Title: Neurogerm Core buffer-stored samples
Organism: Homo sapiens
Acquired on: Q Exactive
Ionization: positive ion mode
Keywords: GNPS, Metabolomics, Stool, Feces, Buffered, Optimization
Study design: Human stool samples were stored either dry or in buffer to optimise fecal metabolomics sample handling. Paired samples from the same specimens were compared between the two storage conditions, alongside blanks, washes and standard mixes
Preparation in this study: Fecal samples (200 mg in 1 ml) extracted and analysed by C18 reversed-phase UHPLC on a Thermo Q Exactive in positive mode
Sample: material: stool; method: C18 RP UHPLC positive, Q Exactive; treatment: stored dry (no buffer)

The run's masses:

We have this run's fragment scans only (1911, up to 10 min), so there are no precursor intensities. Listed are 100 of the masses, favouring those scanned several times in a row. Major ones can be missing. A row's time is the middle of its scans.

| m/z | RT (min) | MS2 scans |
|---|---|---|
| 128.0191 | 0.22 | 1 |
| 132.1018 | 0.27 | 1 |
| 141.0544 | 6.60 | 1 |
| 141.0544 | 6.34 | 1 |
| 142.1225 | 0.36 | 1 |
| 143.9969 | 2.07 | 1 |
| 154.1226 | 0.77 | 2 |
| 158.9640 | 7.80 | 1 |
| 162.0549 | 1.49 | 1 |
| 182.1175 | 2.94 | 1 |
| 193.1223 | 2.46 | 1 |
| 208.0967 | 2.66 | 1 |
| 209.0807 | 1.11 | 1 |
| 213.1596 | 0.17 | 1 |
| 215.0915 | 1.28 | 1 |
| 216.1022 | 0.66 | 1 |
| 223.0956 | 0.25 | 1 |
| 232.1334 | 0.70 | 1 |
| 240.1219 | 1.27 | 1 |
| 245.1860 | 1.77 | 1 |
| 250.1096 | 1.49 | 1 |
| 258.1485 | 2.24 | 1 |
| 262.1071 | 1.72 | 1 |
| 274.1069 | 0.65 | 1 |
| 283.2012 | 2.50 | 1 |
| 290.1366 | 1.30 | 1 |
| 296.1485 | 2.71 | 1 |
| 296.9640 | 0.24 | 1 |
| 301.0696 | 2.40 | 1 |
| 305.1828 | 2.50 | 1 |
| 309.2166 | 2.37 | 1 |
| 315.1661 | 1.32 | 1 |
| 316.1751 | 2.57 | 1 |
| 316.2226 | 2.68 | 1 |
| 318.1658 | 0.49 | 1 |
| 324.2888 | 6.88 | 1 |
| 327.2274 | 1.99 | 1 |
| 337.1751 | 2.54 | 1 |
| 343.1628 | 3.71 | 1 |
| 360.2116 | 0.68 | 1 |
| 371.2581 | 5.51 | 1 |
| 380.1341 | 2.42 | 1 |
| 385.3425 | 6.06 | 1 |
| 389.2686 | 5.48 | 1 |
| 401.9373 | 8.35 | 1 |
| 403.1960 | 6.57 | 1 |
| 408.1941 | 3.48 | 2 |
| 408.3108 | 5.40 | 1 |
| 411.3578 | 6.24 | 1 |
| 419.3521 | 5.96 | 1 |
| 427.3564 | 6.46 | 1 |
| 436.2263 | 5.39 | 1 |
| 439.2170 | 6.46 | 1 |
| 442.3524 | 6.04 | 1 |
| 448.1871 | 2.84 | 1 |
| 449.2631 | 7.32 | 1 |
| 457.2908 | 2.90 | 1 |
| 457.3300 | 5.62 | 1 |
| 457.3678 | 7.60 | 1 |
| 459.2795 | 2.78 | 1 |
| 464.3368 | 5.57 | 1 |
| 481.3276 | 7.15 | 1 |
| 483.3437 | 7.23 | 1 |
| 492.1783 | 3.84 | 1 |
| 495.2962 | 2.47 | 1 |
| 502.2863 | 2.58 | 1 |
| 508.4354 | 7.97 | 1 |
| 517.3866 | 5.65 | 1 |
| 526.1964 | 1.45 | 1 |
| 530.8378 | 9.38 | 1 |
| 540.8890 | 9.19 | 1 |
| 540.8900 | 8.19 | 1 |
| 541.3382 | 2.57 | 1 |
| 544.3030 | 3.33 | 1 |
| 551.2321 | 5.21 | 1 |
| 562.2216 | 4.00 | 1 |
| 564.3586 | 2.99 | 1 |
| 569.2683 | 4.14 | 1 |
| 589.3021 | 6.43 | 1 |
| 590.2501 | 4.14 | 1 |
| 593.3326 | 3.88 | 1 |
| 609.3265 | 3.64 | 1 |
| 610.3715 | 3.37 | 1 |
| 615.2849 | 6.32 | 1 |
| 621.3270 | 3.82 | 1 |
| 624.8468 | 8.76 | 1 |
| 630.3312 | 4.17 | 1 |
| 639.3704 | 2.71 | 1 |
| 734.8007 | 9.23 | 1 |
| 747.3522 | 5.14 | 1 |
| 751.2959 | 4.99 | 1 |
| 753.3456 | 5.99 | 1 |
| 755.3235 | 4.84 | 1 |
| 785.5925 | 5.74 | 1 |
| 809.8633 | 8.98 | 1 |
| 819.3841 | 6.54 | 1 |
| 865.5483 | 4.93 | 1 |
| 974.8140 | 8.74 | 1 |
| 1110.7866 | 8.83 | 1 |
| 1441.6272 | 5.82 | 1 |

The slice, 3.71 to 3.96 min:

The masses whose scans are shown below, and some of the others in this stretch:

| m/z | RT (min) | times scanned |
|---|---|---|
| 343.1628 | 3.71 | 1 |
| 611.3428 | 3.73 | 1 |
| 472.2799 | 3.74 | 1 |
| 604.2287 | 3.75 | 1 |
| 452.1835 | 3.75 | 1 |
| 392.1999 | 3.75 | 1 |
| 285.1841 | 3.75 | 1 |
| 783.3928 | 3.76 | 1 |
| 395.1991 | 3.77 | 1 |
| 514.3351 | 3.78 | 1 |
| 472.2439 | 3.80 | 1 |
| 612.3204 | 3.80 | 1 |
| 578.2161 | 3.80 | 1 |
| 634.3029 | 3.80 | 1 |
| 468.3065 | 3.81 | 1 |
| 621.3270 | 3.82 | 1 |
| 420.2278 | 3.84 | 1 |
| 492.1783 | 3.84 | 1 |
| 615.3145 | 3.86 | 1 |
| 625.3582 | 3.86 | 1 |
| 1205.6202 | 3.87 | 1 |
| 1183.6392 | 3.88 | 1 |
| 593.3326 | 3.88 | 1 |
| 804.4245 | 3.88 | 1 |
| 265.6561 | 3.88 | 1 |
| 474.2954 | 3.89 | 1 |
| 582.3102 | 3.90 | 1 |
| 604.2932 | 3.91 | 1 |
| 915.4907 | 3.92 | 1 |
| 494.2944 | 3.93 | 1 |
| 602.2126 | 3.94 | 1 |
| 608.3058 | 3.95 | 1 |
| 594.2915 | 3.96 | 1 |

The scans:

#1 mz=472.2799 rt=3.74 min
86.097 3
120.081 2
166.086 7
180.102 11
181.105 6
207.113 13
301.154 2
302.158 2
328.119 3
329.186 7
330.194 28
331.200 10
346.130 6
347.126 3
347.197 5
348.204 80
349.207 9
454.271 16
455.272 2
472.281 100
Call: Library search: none. Candidate ion formulas, none certain: C26H38N3O5+, score 0.78. If right, neutral C26H37N3O5, [M+H]+. If C26H38N3O5+: assigned ions: 454.271 C26H36N3O4+, 347.197 C19H27N2O4+, 331.200 C19H27N2O3+, 329.186 C19H25N2O3+, 207.113 C11H15N2O2+, 180.102 C10H14NO2+, 166.086 C9H12NO2+. Neutral losses: H2O to 454.271.

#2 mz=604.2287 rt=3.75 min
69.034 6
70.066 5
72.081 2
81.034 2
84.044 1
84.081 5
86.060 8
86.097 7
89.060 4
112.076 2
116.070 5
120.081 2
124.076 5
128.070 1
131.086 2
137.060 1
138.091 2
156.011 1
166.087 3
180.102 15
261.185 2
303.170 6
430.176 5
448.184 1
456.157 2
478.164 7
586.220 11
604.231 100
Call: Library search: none. Candidate ion formulas, none certain: C32H34N3O9+, score 0.48; C35H35NNaO7+, score 0.08. Neutral losses: H2O to 586.220. Low-mass fragments fit 138.091 C8H12NO+, 137.060 C8H9O2+, 131.086 C10H11+, 124.076 C7H10NO+, 120.081 C8H10N+, 116.070 C5H10NO2+, 112.076 C6H10NO+, 89.060 C4H9O2+, 86.097 C5H12N+, 86.060 C4H8NO+, 84.081 C5H10N+, 84.044 C4H6NO+, 81.034 C5H5O+, 72.081 C4H10N+, 70.066 C4H8N+, 69.034 C4H5O+.

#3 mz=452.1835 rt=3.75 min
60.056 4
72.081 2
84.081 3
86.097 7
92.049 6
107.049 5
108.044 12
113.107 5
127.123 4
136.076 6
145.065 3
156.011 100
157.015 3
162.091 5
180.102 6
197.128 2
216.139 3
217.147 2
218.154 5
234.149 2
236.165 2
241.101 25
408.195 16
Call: C21H30N3O6S+; most likely C21H29N3O6S as [M+H]+. No structure assigned. Likely class: Benzene and substituted derivatives.
Chance of each structure for C21H29N3O6S [M+H]+: CC(C)CN(CC(O)C(Cc1ccc(O)cc1)NC(=O)O)S(=O)(=O)c1ccc(N)cc1 (in silico) 0.14 | none of these 0.86
Fragment ions: 86.097 = C5H12N+ | 92.049 = C6H6N+ | 107.049 = C7H7O+ | 108.044 = C6H6NO+ | 113.107 = C6H13N2+ | 136.076 = C8H10NO+ | 156.011 = C6H6NO2S+ | 162.091 = C10H12NO+ | 180.102 = C10H14NO2+ | 218.154 = C14H20NO+ | 408.195 = C20H30N3O4S+

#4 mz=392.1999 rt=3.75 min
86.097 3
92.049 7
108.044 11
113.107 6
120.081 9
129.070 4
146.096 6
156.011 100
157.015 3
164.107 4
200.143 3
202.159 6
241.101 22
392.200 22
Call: C20H30N3O3S+; most likely C20H29N3O3S as [M+H]+. No structure assigned. Likely class: Benzene and substituted derivatives.
Chance of each structure for C20H29N3O3S [M+H]+: CC(C)CN(CC(O)C(N)Cc1ccccc1)S(=O)(=O)c1ccc(N)cc1 0.51 | none of these 0.49
Fragment ions: 92.049 = C6H6N+ | 108.044 = C6H6NO+ | 113.107 = C6H13N2+ | 120.081 = C8H10N+ | 146.096 = C10H12N+ | 156.011 = C6H6NO2S+ | 164.107 = C10H14NO+ | 202.159 = C14H20N+ | 241.101 = C11H17N2O2S+ | 392.200 = C20H30N3O3S+ (precursor)

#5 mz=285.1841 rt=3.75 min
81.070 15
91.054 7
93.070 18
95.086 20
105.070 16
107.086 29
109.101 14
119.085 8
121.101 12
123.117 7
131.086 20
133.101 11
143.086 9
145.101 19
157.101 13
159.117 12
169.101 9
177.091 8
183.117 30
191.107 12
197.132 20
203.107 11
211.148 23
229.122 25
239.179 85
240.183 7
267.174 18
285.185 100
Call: The ion is C19H25O2+.
Fragment ions: 81.070 = C6H9+ | 91.054 = C7H7+ | 93.070 = C7H9+ | 95.086 = C7H11+ | 105.070 = C8H9+ | 107.086 = C8H11+ | 109.101 = C8H13+ | 119.085 = C9H11+ | 121.101 = C9H13+ | 123.117 = C9H15+ | 131.086 = C10H11+ | 133.101 = C10H13+ | 143.086 = C11H11+ | 145.101 = C11H13+ | 157.101 = C12H13+ | 159.117 = C12H15+ | 169.101 = C13H13+ | 177.091 = C11H13O2+ | 183.117 = C14H15+ | 191.107 = C12H15O2+ | 197.132 = C15H17+ | 203.107 = C13H15O2+ | 211.148 = C16H19+ | 229.122 = C15H17O2+ | 239.179 = C18H23+ | 267.174 = C19H23O+ | 285.185 = C19H25O2+ (precursor)

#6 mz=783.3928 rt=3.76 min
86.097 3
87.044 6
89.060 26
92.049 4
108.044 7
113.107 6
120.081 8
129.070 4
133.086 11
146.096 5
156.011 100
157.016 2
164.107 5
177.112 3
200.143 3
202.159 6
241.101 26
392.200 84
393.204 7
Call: Appears at about the same time as scan 4, and together they fit one molecule, C20H29N3O3S, as [M+H]+ there and [2M+H]+ here. Tentatively CC(C)CN(CC(O)C(N)Cc1ccccc1)S(=O)(=O)c1ccc(N)cc1 (C20H29N3O3S, [2M+H]+). Another ion of the same compound would help confirm this.
Fragment ions: 87.044 = C4H7O2+ | 108.044 = C6H6NO+ | 113.107 = C6H13N2+ | 120.081 = C8H10N+ | 146.096 = C10H12N+ | 156.011 = C6H6NO2S+ | 164.107 = C10H14NO+ | 202.159 = C14H20N+

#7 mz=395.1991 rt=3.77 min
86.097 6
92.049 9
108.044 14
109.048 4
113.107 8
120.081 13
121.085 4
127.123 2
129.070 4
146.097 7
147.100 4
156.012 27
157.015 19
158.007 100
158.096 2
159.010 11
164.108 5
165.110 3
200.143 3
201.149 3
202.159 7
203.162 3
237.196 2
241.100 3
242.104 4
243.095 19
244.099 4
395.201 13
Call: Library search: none. Formula: undetermined. Low-mass fragments fit 146.097 C10H12N+, 120.081 C8H10N+, 113.107 C6H13N2+, 108.044 C6H6NO+, 92.049 C6H6N+, 86.097 C5H12N+.

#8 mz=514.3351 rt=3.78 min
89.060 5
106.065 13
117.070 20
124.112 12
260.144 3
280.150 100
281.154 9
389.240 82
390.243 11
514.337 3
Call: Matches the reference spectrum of Maraviroc. Formula C29H41F2N5O, ion [M+H]+, structure Cc1nnc(C(C)C)n1C1CC2CCC(C1)N2CCC(NC(=O)C1CCC(F)(F)CC1)c1ccccc1. Compound class: Tropane alkaloids.
Fragment ions: 106.065 = C7H8N+ | 117.070 = C9H9+ | 124.112 = C8H14N+ | 514.337 = C29H42F2N5O+ (precursor)

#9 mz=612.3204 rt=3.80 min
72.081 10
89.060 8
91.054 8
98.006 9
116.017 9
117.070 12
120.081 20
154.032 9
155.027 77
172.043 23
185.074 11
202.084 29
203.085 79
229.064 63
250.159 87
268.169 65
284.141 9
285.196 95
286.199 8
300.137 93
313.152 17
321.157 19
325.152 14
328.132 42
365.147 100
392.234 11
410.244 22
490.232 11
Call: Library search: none. Formula: undetermined. Low-mass fragments fit 120.081 C8H10N+, 117.070 C9H9+, 91.054 C7H7+, 89.060 C4H9O2+, 72.081 C4H10N+.

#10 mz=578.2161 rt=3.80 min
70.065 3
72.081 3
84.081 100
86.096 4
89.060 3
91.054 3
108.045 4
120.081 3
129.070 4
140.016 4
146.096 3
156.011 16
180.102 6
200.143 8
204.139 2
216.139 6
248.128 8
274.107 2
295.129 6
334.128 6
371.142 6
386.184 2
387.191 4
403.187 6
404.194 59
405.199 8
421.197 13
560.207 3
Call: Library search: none. Candidate ion formulas, none certain: C27H36N3O9S+, score 0.35. Low-mass fragments fit 84.081 C5H10N+.

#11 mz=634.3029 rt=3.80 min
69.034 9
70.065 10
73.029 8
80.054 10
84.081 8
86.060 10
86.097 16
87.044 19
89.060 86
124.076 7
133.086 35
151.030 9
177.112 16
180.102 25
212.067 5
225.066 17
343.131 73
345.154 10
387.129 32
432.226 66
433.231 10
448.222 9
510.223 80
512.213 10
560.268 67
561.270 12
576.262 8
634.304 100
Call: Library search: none. Formula: undetermined. Low-mass fragments fit 133.086 C6H13O3+, 124.076 C7H10NO+, 89.060 C4H9O2+, 87.044 C4H7O2+, 86.097 C5H12N+, 86.060 C4H8NO+, 84.081 C5H10N+, 73.029 C3H5O2+, 70.065 C4H8N+, 69.034 C4H5O+.

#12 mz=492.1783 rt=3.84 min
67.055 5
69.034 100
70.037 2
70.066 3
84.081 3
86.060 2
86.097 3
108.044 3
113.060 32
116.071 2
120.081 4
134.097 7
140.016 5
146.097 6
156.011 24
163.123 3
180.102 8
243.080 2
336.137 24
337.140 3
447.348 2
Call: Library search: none. Formula: undetermined. Low-mass fragments fit 146.097 C10H12N+, 134.097 C9H12N+, 113.060 C6H9O2+, 69.034 C4H5O+.

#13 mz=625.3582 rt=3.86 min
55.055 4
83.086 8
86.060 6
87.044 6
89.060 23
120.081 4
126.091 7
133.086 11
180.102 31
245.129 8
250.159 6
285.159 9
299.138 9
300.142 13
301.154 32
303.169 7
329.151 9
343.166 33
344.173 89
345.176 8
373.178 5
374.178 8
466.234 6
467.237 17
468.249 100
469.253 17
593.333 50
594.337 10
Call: C34H49N4O7+; most likely C34H48N4O7 as [M+H]+. No structure assigned. Likely class: Tetrapyrroles and derivatives.
Fragment ions: 55.055 = C4H7+ | 83.086 = C6H11+ | 86.060 = C4H8NO+ | 87.044 = C4H7O2+ | 120.081 = C8H10N+ | 126.091 = C7H12NO+ | 180.102 = C10H14NO2+ | 245.129 = C14H17N2O2+ | 250.159 = C18H20N+ | 285.159 = C17H21N2O2+ | 299.138 = C17H19N2O3+ | 300.142 = C12H20N4O5+• | 301.154 = C17H21N2O3+ | 303.169 = C17H23N2O3+ | 329.151 = C18H21N2O4+ | 343.166 = C19H23N2O4+ | 344.173 = C19H24N2O4+• | 466.234 = C26H32N3O5+ | 468.249 = C26H34N3O5+ | 593.333 = C33H45N4O6+

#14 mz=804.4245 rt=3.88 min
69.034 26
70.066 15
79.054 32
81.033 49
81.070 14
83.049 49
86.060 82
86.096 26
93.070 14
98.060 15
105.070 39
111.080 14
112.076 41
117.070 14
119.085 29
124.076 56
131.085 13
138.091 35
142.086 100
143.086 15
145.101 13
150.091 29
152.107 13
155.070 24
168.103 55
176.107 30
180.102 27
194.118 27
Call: Tentative composition C37H58N9O11+. This spectrum alone may not be enough to confirm it.
Fragment ions: 69.034 = C4H5O+ | 70.066 = C4H8N+ | 79.054 = C6H7+ | 81.033 = C5H5O+ | 81.070 = C6H9+ | 83.049 = C5H7O+ | 86.060 = C4H8NO+ | 86.096 = C5H12N+ | 93.070 = C7H9+ | 98.060 = C5H8NO+ | 105.070 = C8H9+ | 111.080 = C7H11O+ | 112.076 = C6H10NO+ | 117.070 = C9H9+ | 119.085 = C9H11+ | 124.076 = C7H10NO+ | 131.085 = C10H11+ | 138.091 = C8H12NO+ | 142.086 = C7H12NO2+ | 143.086 = C11H11+ | 145.101 = C11H13+ | 150.091 = C9H12NO+ | 152.107 = C9H14NO+ | 155.070 = C8H11O3+ | 168.103 = C9H14NO2+ | 176.107 = C11H14NO+ | 180.102 = C10H14NO2+ | 194.118 = C11H16NO2+

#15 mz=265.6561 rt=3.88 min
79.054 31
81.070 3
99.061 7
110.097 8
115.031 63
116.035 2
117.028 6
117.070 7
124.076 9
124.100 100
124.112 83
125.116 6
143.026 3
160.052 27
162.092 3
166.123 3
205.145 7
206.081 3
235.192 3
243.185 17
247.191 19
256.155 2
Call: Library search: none. Formula: undetermined.

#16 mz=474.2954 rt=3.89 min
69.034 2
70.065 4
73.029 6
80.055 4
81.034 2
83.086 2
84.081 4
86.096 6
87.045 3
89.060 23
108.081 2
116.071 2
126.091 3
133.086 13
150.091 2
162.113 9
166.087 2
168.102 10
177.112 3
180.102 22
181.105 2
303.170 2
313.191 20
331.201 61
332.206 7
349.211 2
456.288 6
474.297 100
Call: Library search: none. Formula: undetermined. Low-mass fragments fit 162.113 C7H16NO3+, 133.086 C6H13O3+, 126.091 C7H12NO+, 89.060 C4H9O2+, 87.045 C4H7O2+, 86.096 C5H12N+, 84.081 C5H10N+, 73.029 C3H5O2+, 70.065 C4H8N+.

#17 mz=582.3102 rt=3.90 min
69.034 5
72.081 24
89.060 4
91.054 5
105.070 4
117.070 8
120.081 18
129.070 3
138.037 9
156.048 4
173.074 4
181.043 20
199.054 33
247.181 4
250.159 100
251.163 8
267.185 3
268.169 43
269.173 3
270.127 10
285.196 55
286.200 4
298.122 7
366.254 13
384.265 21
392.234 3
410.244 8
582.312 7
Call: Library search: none. Formula: undetermined. Low-mass fragments fit 120.081 C8H10N+, 117.070 C9H9+, 91.054 C7H7+, 72.081 C4H10N+.

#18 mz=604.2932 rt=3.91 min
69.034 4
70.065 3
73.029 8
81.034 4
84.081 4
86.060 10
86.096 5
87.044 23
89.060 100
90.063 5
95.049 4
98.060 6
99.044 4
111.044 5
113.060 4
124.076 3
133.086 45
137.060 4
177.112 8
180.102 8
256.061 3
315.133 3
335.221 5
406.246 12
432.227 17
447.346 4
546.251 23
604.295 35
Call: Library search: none. Formula: undetermined. Low-mass fragments fit 133.086 C6H13O3+, 98.060 C5H8NO+, 89.060 C4H9O2+, 87.044 C4H7O2+, 86.060 C4H8NO+, 73.029 C3H5O2+.

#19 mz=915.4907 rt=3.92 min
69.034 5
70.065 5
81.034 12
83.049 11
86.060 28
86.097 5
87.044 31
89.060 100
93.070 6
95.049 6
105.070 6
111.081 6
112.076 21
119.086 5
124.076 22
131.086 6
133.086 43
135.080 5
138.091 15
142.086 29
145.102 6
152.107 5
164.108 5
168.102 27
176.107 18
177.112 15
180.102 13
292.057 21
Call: C44H76NaO18+; most likely C22H38O9 as [2M+Na]+. No structure assigned. Another ion of the same compound would help confirm this.
Fragment ions: 69.034 = C4H5O+ | 81.034 = C5H5O+ | 83.049 = C5H7O+ | 87.044 = C4H7O2+ | 89.060 = C4H9O2+ | 93.070 = C7H9+ | 95.049 = C6H7O+ | 105.070 = C8H9+ | 111.081 = C7H11O+ | 119.086 = C9H11+ | 131.086 = C10H11+ | 133.086 = C6H13O3+ | 135.080 = C9H11O+ | 145.102 = C11H13+ | 177.112 = C8H17O4+ | 292.057 = C14H12O7+•

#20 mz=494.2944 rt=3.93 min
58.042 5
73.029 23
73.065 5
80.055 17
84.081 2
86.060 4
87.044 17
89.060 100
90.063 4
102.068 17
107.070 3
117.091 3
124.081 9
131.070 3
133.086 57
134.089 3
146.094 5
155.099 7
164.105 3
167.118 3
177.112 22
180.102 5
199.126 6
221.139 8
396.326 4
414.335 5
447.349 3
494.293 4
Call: Tentative composition C27H44NO5S+. This scan alone may not settle the call.
Fragment ions: 73.029 = C3H5O2+ | 73.065 = C4H9O+ | 87.044 = C4H7O2+ | 180.102 = C10H14NO2+ | 396.326 = C27H42NO+ | 414.335 = C27H44NO2+ | 494.293 = C27H44NO5S+ (precursor)

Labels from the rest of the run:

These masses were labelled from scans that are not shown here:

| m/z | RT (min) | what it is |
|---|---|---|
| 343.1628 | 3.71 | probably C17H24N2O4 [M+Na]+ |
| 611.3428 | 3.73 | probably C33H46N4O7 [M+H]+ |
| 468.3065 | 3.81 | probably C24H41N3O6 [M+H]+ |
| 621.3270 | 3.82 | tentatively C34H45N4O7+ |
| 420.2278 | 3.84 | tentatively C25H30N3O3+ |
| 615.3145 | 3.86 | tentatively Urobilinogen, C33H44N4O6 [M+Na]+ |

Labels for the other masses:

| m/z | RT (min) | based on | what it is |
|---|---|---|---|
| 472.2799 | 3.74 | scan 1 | not assigned |
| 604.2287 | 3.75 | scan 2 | not assigned |
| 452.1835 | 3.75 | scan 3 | probably C21H29N3O6S [M+H]+ |
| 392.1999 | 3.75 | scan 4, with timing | probably [M+H]+ of the molecule that gives 783.3928 (C20H29N3O3S) |
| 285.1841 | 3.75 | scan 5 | C19H25O2+ |
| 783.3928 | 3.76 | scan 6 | tentatively CC(C)CN(CC(O)C(N)Cc1ccccc1)S(=O)(=O)c1ccc(N)cc1, C20H29N3O3S [2M+H]+ |
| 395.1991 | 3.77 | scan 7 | not assigned |
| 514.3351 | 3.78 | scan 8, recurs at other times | putatively Maraviroc, C29H41F2N5O [M+H]+ (perhaps background, or a peak's tail) |
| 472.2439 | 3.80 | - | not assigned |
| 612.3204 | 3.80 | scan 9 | not assigned |
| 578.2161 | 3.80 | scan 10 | not assigned |
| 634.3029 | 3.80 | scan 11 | not assigned |
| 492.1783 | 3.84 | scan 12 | not assigned |
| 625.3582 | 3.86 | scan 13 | probably C34H48N4O7 [M+H]+ |
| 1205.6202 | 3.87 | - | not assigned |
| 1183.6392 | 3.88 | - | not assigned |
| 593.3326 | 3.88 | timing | probably [M+H]+ of the molecule that gives 615.3145 (tentatively Urobilinogen) |
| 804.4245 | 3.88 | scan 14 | tentatively C37H58N9O11+ |
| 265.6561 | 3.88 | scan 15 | not assigned |
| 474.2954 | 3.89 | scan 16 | not assigned |
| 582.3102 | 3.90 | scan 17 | not assigned |
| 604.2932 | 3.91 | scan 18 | not assigned |
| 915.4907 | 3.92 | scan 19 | probably C22H38O9 [2M+Na]+ |
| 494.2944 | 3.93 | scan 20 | tentatively C27H44NO5S+ |
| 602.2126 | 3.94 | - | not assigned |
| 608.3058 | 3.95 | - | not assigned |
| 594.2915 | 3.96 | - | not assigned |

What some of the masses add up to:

- At 3.76 min, 2 masses probably come from one molecule, tentatively CC(C)CN(CC(O)C(N)Cc1ccccc1)S(=O)(=O)c1ccc(N)cc1 (C20H29N3O3S): 783.3928 [2M+H]+ and 392.1999 [M+H]+.
- At 3.86 min, 2 masses probably come from one molecule, tentatively Urobilinogen (C33H44N4O6): 615.3145 [M+Na]+ and 593.3326 [M+H]+.